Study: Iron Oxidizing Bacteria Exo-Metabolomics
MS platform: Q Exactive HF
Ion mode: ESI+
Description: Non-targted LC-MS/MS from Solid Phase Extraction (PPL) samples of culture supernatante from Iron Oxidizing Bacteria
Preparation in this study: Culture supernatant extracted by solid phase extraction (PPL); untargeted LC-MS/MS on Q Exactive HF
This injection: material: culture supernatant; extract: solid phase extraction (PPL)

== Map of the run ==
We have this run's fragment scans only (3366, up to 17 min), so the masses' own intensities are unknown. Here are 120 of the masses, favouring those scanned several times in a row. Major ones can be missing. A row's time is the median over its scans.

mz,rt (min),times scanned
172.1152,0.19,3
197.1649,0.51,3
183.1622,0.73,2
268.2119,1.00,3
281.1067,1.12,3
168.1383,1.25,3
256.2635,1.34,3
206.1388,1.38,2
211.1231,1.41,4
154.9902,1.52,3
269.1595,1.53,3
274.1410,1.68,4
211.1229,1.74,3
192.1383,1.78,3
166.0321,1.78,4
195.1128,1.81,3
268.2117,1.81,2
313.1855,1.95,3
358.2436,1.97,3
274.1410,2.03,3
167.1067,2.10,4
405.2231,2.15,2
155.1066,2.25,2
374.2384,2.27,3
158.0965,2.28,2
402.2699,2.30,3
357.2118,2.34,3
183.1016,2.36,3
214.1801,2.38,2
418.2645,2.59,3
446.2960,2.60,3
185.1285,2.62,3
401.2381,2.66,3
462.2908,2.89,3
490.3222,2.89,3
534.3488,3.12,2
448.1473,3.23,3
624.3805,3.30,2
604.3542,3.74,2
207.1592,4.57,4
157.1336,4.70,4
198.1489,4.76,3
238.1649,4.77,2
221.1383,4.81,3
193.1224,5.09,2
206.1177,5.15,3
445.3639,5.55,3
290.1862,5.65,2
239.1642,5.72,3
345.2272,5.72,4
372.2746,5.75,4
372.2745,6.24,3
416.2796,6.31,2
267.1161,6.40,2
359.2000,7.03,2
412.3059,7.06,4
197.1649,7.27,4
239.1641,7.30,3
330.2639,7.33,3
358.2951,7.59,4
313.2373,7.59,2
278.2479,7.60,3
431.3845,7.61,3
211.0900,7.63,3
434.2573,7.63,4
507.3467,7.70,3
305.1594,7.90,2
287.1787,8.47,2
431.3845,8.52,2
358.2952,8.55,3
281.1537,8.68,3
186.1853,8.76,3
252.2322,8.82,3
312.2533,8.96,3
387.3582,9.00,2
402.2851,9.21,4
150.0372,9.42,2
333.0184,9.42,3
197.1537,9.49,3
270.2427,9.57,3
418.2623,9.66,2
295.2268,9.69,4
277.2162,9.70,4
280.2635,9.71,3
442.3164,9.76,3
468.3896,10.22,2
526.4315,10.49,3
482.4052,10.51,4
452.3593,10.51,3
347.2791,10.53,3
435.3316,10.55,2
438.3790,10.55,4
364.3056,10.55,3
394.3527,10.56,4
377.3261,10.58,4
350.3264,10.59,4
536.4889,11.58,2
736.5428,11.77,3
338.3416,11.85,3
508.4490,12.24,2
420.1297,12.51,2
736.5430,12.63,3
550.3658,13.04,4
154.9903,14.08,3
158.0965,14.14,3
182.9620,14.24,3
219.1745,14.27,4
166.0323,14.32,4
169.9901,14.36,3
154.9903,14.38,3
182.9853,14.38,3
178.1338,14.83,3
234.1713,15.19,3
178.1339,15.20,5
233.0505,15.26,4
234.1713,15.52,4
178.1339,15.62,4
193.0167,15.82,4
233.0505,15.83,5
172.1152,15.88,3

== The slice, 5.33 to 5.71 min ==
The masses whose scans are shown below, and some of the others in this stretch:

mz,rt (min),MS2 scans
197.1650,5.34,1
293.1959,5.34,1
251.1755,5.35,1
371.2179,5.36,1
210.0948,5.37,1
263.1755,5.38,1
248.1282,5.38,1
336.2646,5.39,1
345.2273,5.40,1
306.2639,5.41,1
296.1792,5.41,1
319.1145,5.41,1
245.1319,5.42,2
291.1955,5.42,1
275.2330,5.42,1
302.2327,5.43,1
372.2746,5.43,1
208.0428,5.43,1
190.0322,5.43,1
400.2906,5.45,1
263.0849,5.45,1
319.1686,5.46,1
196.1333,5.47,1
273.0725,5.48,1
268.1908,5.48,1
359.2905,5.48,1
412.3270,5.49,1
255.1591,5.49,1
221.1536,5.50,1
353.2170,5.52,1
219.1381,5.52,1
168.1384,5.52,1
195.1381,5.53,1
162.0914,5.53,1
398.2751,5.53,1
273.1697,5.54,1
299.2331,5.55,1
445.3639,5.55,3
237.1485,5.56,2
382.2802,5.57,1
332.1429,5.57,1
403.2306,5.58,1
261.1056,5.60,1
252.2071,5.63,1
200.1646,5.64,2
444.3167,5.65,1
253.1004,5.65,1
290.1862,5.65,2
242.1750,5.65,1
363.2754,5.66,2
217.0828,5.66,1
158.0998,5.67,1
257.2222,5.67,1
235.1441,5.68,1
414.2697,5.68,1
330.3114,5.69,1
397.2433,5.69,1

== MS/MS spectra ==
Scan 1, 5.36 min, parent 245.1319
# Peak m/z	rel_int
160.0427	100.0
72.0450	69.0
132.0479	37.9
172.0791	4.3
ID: Tentative formulas, best first: C11H21N2O2S+ 0.89. Under C11H21N2O2S+: assigned product ions: 172.0791 C8H14NOS+, 160.0427 C6H10NO2S+, 132.0479 C5H10NOS+, 72.0450 C3H6NO+. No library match.

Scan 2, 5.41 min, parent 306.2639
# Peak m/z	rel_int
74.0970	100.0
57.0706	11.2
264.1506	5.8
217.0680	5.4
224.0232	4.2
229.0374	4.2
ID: Composition C16H36NO4+; not identified further.
Assigned peaks: 74.0970 = C4H12N+; 57.0706 = C4H9+

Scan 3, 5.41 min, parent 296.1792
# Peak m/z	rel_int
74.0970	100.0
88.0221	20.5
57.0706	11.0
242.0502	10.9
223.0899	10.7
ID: Tentative formulas, best first: C15H26N3OS+ 0.72. The first would be C15H25N3OS as [M+H]+. Under C15H26N3OS+: fragments: 223.0899 C11H15N2OS+, 88.0221 C3H6NS+, 74.0970 C4H12N+, 57.0706 C4H9+. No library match.

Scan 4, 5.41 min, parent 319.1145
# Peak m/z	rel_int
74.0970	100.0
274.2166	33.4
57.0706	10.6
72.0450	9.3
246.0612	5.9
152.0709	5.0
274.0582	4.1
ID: Low-mass fragments fit 152.0709 C8H10NO2+, 74.0970 C4H12N+, 72.0450 C3H6NO+. No confident formula. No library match.

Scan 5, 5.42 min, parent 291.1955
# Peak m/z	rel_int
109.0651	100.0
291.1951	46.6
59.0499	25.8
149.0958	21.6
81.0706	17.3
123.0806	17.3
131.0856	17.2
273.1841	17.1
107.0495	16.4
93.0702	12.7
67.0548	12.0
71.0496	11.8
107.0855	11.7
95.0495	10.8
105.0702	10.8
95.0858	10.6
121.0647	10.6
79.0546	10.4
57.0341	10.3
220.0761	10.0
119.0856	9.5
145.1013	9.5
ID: Composition C18H27O3+; not identified further.
Assigned peaks: 291.1951 = C18H27O3+ (precursor); 149.0958 = C10H13O+; 145.1013 = C11H13+; 131.0856 = C10H11+; 123.0806 = C8H11O+; 121.0647 = C8H9O+; 119.0856 = C9H11+; 109.0651 = C7H9O+; 107.0855 = C8H11+; 107.0495 = C7H7O+; 105.0702 = C8H9+; 95.0858 = C7H11+; 95.0495 = C6H7O+; 93.0702 = C7H9+; 81.0706 = C6H9+; 79.0546 = C6H7+; 71.0496 = C4H7O+; 67.0548 = C5H7+; 59.0499 = C3H7O+; 57.0341 = C3H5O+

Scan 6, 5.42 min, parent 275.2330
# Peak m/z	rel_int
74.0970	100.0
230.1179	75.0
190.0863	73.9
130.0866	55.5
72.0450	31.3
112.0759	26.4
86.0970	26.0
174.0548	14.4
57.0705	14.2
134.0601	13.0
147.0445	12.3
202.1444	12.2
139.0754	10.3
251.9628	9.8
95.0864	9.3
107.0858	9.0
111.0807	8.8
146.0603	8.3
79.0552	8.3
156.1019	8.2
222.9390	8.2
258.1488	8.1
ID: Ion formula probably C14H31N2O3+.
Assigned peaks: 202.1444 = C10H20NO3+; 139.0754 = C8H11O2+; 130.0866 = C6H12NO2+; 112.0759 = C6H10NO+; 111.0807 = C7H11O+; 107.0858 = C8H11+; 95.0864 = C7H11+; 86.0970 = C5H12N+; 79.0552 = C6H7+; 74.0970 = C4H12N+; 72.0450 = C3H6NO+; 57.0705 = C4H9+

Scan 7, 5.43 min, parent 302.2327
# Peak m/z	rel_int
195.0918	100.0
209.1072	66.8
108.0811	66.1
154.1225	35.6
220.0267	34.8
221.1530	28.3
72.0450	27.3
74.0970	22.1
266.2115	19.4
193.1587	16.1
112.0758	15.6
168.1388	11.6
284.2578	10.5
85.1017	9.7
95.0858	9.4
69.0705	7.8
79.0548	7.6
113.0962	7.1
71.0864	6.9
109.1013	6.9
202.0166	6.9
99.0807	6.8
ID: Ion formula probably C16H32NO4+.

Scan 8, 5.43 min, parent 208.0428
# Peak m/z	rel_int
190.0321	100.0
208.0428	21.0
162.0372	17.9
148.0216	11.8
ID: C10H10NO2S+; most likely C10H9NO2S as [M+H]+. No structure assigned.
Assigned peaks: 208.0428 = C10H10NO2S+ (precursor); 190.0321 = C10H8NOS+; 162.0372 = C9H8NS+; 148.0216 = C8H6NS+

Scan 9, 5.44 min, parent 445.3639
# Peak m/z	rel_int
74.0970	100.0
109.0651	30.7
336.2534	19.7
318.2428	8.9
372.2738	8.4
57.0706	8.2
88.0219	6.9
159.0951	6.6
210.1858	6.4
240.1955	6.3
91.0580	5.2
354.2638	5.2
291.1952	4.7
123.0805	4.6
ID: Low-mass fragments fit 109.0651 C7H9O+, 74.0970 C4H12N+. Tentative formulas, best first: C24H49N2O5+ 0.40. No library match.

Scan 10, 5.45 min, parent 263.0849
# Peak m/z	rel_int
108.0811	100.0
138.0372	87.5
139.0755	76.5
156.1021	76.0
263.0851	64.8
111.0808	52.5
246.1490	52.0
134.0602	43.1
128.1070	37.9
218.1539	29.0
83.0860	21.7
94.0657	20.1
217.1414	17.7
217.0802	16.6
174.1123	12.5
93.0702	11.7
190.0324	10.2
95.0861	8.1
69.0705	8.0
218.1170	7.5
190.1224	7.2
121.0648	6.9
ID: Ion formula probably C13H15N2O2S+.
Assigned peaks: 263.0851 = C13H15N2O2S+ (precursor); 217.0802 = C12H13N2S+; 190.0324 = C10H8NOS+; 139.0755 = C8H11O2+; 138.0372 = C7H8NS+; 134.0602 = C8H8NO+; 121.0648 = C8H9O+; 111.0808 = C7H11O+; 108.0811 = C7H10N+; 95.0861 = C7H11+; 94.0657 = C6H8N+; 93.0702 = C7H9+; 83.0860 = C6H11+; 69.0705 = C5H9+

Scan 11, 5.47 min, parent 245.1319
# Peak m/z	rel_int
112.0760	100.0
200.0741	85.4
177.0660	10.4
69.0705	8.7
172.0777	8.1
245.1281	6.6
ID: Neutral losses: C2H7N to 200.0741. Tentative formulas, best first: C11H21N2O2S+ 0.90. Under C11H21N2O2S+: peaks explained: 200.0741 C9H14NO2S+, 112.0760 C6H10NO+, 69.0705 C5H9+. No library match.

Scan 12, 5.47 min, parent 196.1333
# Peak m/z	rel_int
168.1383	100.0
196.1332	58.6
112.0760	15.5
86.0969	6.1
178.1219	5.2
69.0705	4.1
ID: Composition C11H18NO2+; not identified further.
Assigned peaks: 196.1332 = C11H18NO2+ (precursor); 168.1383 = C10H18NO+; 112.0760 = C6H10NO+; 86.0969 = C5H12N+; 69.0705 = C5H9+

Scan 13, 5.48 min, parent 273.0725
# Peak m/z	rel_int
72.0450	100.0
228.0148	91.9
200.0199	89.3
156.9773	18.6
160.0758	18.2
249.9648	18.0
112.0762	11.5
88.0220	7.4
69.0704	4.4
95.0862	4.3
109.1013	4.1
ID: Ion formula probably C11H17N2O2S2+.
Assigned peaks: 228.0148 = C9H10NO2S2+; 200.0199 = C8H10NOS2+; 160.0758 = C10H10NO+; 156.9773 = C6H5OS2+; 112.0762 = C6H10NO+; 109.1013 = C8H13+; 95.0862 = C7H11+; 88.0220 = C3H6NS+; 72.0450 = C3H6NO+; 69.0704 = C5H9+

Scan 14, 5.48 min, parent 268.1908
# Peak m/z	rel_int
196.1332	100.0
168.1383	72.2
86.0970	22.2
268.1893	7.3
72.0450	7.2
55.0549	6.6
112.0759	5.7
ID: Composition C15H26NO3+; not identified further.
Assigned peaks: 268.1893 = C15H26NO3+ (precursor); 196.1332 = C11H18NO2+; 168.1383 = C10H18NO+; 112.0759 = C6H10NO+; 86.0970 = C5H12N+; 72.0450 = C3H6NO+; 55.0549 = C4H7+

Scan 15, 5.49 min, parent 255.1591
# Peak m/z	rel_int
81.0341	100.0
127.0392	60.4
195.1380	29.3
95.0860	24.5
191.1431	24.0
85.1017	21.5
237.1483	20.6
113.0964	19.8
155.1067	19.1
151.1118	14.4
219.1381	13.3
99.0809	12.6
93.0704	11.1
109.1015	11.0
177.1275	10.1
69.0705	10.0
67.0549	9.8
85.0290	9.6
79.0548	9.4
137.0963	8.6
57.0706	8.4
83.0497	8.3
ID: Composition C14H23O4+; not identified further.
Assigned peaks: 237.1483 = C14H21O3+; 219.1381 = C14H19O2+; 195.1380 = C12H19O2+; 191.1431 = C13H19O+; 177.1275 = C12H17O+; 155.1067 = C9H15O2+; 151.1118 = C10H15O+; 137.0963 = C9H13O+; 127.0392 = C6H7O3+; 113.0964 = C7H13O+; 109.1015 = C8H13+; 99.0809 = C6H11O+; 95.0860 = C7H11+; 93.0704 = C7H9+; 85.1017 = C6H13+; 85.0290 = C4H5O2+; 83.0497 = C5H7O+; 81.0341 = C5H5O+; 79.0548 = C6H7+; 69.0705 = C5H9+; 67.0549 = C5H7+; 57.0706 = C4H9+

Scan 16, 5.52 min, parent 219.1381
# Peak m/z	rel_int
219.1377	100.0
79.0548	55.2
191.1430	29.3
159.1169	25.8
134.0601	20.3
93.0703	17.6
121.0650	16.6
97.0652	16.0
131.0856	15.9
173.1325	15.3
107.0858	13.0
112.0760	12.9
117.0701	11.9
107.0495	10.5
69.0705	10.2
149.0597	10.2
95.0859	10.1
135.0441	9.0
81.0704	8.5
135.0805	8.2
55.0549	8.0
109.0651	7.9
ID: Composition C14H19O2+; not identified further.
Assigned peaks: 219.1377 = C14H19O2+ (precursor); 191.1430 = C13H19O+; 173.1325 = C13H17+; 159.1169 = C12H15+; 149.0597 = C9H9O2+; 135.0805 = C9H11O+; 135.0441 = C8H7O2+; 131.0856 = C10H11+; 121.0650 = C8H9O+; 117.0701 = C9H9+; 109.0651 = C7H9O+; 107.0858 = C8H11+; 107.0495 = C7H7O+; 97.0652 = C6H9O+; 95.0859 = C7H11+; 93.0703 = C7H9+; 81.0704 = C6H9+; 79.0548 = C6H7+; 69.0705 = C5H9+; 55.0549 = C4H7+

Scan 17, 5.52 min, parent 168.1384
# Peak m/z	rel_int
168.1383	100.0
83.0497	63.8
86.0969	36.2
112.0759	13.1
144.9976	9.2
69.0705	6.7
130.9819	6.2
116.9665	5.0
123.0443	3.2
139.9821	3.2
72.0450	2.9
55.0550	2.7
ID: Composition C10H18NO+; not identified further. May be an in-source fragment.
Assigned peaks: 168.1383 = C10H18NO+ (precursor); 112.0759 = C6H10NO+; 86.0969 = C5H12N+; 83.0497 = C5H7O+; 72.0450 = C3H6NO+; 69.0705 = C5H9+; 55.0550 = C4H7+

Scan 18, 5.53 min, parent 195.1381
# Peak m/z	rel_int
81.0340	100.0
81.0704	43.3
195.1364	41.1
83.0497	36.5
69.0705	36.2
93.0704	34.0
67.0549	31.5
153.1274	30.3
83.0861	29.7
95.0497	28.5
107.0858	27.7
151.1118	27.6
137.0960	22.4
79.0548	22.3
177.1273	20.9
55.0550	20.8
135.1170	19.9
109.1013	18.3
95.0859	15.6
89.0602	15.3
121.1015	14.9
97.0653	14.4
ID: Composition C12H19O2+; not identified further.
Assigned peaks: 195.1364 = C12H19O2+ (precursor); 177.1273 = C12H17O+; 153.1274 = C10H17O+; 151.1118 = C10H15O+; 137.0960 = C9H13O+; 135.1170 = C10H15+; 121.1015 = C9H13+; 109.1013 = C8H13+; 107.0858 = C8H11+; 97.0653 = C6H9O+; 95.0859 = C7H11+; 95.0497 = C6H7O+; 93.0704 = C7H9+; 83.0861 = C6H11+; 83.0497 = C5H7O+; 81.0704 = C6H9+; 81.0340 = C5H5O+; 79.0548 = C6H7+; 69.0705 = C5H9+; 67.0549 = C5H7+; 55.0550 = C4H7+

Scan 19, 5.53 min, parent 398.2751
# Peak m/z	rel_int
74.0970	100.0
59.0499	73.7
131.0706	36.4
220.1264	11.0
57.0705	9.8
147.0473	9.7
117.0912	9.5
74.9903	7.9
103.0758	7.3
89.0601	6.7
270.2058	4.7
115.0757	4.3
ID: Low-mass fragments fit 131.0706 C6H11O3+, 117.0912 C6H13O2+, 103.0758 C5H11O2+, 89.0601 C4H9O2+, 74.0970 C4H12N+, 57.0705 C4H9+. No confident formula. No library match.

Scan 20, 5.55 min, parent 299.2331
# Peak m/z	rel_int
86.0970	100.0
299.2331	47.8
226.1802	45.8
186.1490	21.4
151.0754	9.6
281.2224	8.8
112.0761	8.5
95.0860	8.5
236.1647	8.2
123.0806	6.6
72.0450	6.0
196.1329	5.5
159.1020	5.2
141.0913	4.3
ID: C16H31N2O3+; most likely C16H30N2O3 as [M+H]+. No structure assigned.
Assigned peaks: 299.2331 = C16H31N2O3+ (precursor); 281.2224 = C16H29N2O2+; 236.1647 = C14H22NO2+; 226.1802 = C13H24NO2+; 196.1329 = C11H18NO2+; 186.1490 = C10H20NO2+; 159.1020 = C8H15O3+; 151.0754 = C9H11O2+; 141.0913 = C8H13O2+; 123.0806 = C8H11O+; 112.0761 = C6H10NO+; 95.0860 = C7H11+; 86.0970 = C5H12N+; 72.0450 = C3H6NO+

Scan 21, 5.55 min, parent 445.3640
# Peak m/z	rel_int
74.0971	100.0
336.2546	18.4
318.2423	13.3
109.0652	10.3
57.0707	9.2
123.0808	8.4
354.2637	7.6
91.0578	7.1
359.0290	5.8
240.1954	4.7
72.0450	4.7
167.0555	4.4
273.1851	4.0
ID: Low-mass fragments fit 123.0808 C8H11O+, 109.0652 C7H9O+, 74.0971 C4H12N+. Tentative formulas, best first: C24H49N2O5+ 0.26. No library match.

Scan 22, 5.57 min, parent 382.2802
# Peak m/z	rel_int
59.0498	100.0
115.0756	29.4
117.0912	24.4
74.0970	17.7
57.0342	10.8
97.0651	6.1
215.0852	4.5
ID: C18H40NO7+; most likely C18H36O7 as [M+NH4]+. No structure assigned.
Assigned peaks: 117.0912 = C6H13O2+; 115.0756 = C6H11O2+; 97.0651 = C6H9O+; 59.0498 = C3H7O+; 57.0342 = C3H5O+

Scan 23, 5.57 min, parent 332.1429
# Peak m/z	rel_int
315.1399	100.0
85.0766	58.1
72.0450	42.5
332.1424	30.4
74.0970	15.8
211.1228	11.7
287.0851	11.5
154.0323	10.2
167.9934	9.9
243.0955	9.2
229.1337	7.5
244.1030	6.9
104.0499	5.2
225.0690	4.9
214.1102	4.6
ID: Neutral losses: C2H7N to 287.0851. Tentative formulas, best first: C17H22N3O2S+ 0.82. The first would be C17H21N3O2S as [M+H]+. Under C17H22N3O2S+: assigned ions: 287.0851 C15H15N2O2S+, 243.0955 C14H15N2S+, 229.1337 C14H17N2O+, 225.0690 C10H13N2O2S+, 211.1228 C14H15N2+, 154.0323 C7H8NOS+, 104.0499 C7H6N+, 85.0766 C4H9N2+, 74.0970 C4H12N+, 72.0450 C3H6NO+. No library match.

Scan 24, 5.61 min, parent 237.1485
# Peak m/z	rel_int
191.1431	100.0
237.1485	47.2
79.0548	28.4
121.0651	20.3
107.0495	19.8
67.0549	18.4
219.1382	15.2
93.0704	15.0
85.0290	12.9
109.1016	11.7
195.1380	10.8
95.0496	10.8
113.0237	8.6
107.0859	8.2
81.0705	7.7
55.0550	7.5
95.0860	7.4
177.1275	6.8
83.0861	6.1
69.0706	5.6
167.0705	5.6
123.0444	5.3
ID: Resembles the [M+H-H2O]+ spectrum of 5-(6-Methyl-6-hydroxyheptyl)furan-2(5H)-one (CC(C)(O)CCCCCC1C=CC(=O)O1, m/z 195.1380); the precursor differs by +C2H2O. That gives C14H21O3+. The link is tentative.
Assigned peaks: 237.1485 = C14H21O3+ (precursor); 219.1382 = C14H19O2+; 195.1380 = C12H19O2+; 191.1431 = C13H19O+; 177.1275 = C12H17O+; 167.0705 = C9H11O3+; 121.0651 = C8H9O+; 109.1016 = C8H13+; 107.0859 = C8H11+; 107.0495 = C7H7O+; 95.0860 = C7H11+; 95.0496 = C6H7O+; 93.0704 = C7H9+; 85.0290 = C4H5O2+; 83.0861 = C6H11+; 81.0705 = C6H9+; 79.0548 = C6H7+; 69.0706 = C5H9+; 67.0549 = C5H7+; 55.0550 = C4H7+

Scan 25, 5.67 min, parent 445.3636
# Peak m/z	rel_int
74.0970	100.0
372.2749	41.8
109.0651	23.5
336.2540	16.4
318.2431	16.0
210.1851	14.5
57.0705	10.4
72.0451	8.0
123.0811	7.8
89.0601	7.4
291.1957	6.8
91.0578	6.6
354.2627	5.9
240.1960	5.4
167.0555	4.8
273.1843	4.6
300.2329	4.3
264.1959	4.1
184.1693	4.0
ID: Tentative formulas, best first: C24H49N2O5+ 0.58. Under C24H49N2O5+: fragments: 372.2749 C20H38NO5+, 240.1960 C14H26NO2+, 210.1851 C13H24NO+, 184.1693 C11H22NO+, 123.0811 C8H11O+, 109.0651 C7H9O+, 74.0970 C4H12N+, 72.0451 C3H6NO+, 57.0705 C4H9+. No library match.

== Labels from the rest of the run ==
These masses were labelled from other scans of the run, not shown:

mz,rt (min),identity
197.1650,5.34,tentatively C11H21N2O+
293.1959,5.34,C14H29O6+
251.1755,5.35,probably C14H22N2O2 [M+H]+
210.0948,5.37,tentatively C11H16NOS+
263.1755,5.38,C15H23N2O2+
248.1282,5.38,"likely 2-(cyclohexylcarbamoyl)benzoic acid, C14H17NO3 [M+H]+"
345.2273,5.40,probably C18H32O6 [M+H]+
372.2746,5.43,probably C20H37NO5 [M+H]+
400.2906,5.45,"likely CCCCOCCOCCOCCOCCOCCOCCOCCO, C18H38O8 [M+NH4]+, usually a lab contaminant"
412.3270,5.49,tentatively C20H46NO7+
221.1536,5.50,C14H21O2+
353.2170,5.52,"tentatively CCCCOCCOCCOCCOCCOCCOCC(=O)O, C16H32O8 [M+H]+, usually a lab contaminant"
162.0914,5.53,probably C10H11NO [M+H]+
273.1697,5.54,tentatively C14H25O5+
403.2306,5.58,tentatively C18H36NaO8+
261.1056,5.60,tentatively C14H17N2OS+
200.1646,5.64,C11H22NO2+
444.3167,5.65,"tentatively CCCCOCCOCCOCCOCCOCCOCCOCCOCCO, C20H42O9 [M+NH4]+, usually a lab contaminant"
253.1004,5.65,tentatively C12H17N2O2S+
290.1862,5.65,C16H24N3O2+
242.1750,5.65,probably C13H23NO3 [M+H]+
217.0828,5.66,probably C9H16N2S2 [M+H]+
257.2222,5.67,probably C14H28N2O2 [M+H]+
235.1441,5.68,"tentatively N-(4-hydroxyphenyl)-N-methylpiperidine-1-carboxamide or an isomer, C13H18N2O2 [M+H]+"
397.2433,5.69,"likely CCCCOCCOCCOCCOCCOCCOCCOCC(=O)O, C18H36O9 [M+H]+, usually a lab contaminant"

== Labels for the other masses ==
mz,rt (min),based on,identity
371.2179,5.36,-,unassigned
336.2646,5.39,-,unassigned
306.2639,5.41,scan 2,C16H36NO4+
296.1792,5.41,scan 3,unassigned
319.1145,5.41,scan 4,unassigned
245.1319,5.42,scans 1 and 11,unassigned
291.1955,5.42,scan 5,C18H27O3+
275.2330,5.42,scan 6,tentatively C14H31N2O3+
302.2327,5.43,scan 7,tentatively C16H32NO4+
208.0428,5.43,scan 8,probably C10H9NO2S [M+H]+
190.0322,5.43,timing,probably [M+H-H2O]+ of the molecule that gives 208.0428 (C10H9NO2S)
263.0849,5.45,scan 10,tentatively C13H15N2O2S+
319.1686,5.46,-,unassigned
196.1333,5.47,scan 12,C11H18NO2+
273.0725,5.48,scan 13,tentatively C11H17N2O2S2+
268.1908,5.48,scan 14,C15H26NO3+
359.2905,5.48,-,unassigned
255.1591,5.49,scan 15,C14H23O4+
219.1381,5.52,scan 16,C14H19O2+
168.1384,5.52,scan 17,C10H18NO+
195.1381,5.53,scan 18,C12H19O2+
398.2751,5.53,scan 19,unassigned
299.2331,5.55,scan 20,probably C16H30N2O3 [M+H]+
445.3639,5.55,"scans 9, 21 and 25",unassigned
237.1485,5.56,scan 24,C14H21O3+
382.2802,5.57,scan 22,probably C18H36O7 [M+NH4]+
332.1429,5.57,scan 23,unassigned
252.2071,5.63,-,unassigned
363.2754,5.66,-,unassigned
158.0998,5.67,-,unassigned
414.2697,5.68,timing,"probably [M+NH4]+ of the molecule that gives 397.2433 (likely CCCCOCCOCCOCCOCCOCCOCCOCC(=O)O), usually a lab contaminant"
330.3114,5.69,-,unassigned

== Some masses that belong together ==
- At 5.43 min, 2 masses probably come from one molecule, C10H9NO2S: 208.0428 [M+H]+ and 190.0322 [M+H-H2O]+.
- At 5.69 min, 2 masses probably come from one molecule, likely CCCCOCCOCCOCCOCCOCCOCCOCC(=O)O (C18H36O9), usually a lab contaminant: 397.2433 [M+H]+ and 414.2697 [M+NH4]+.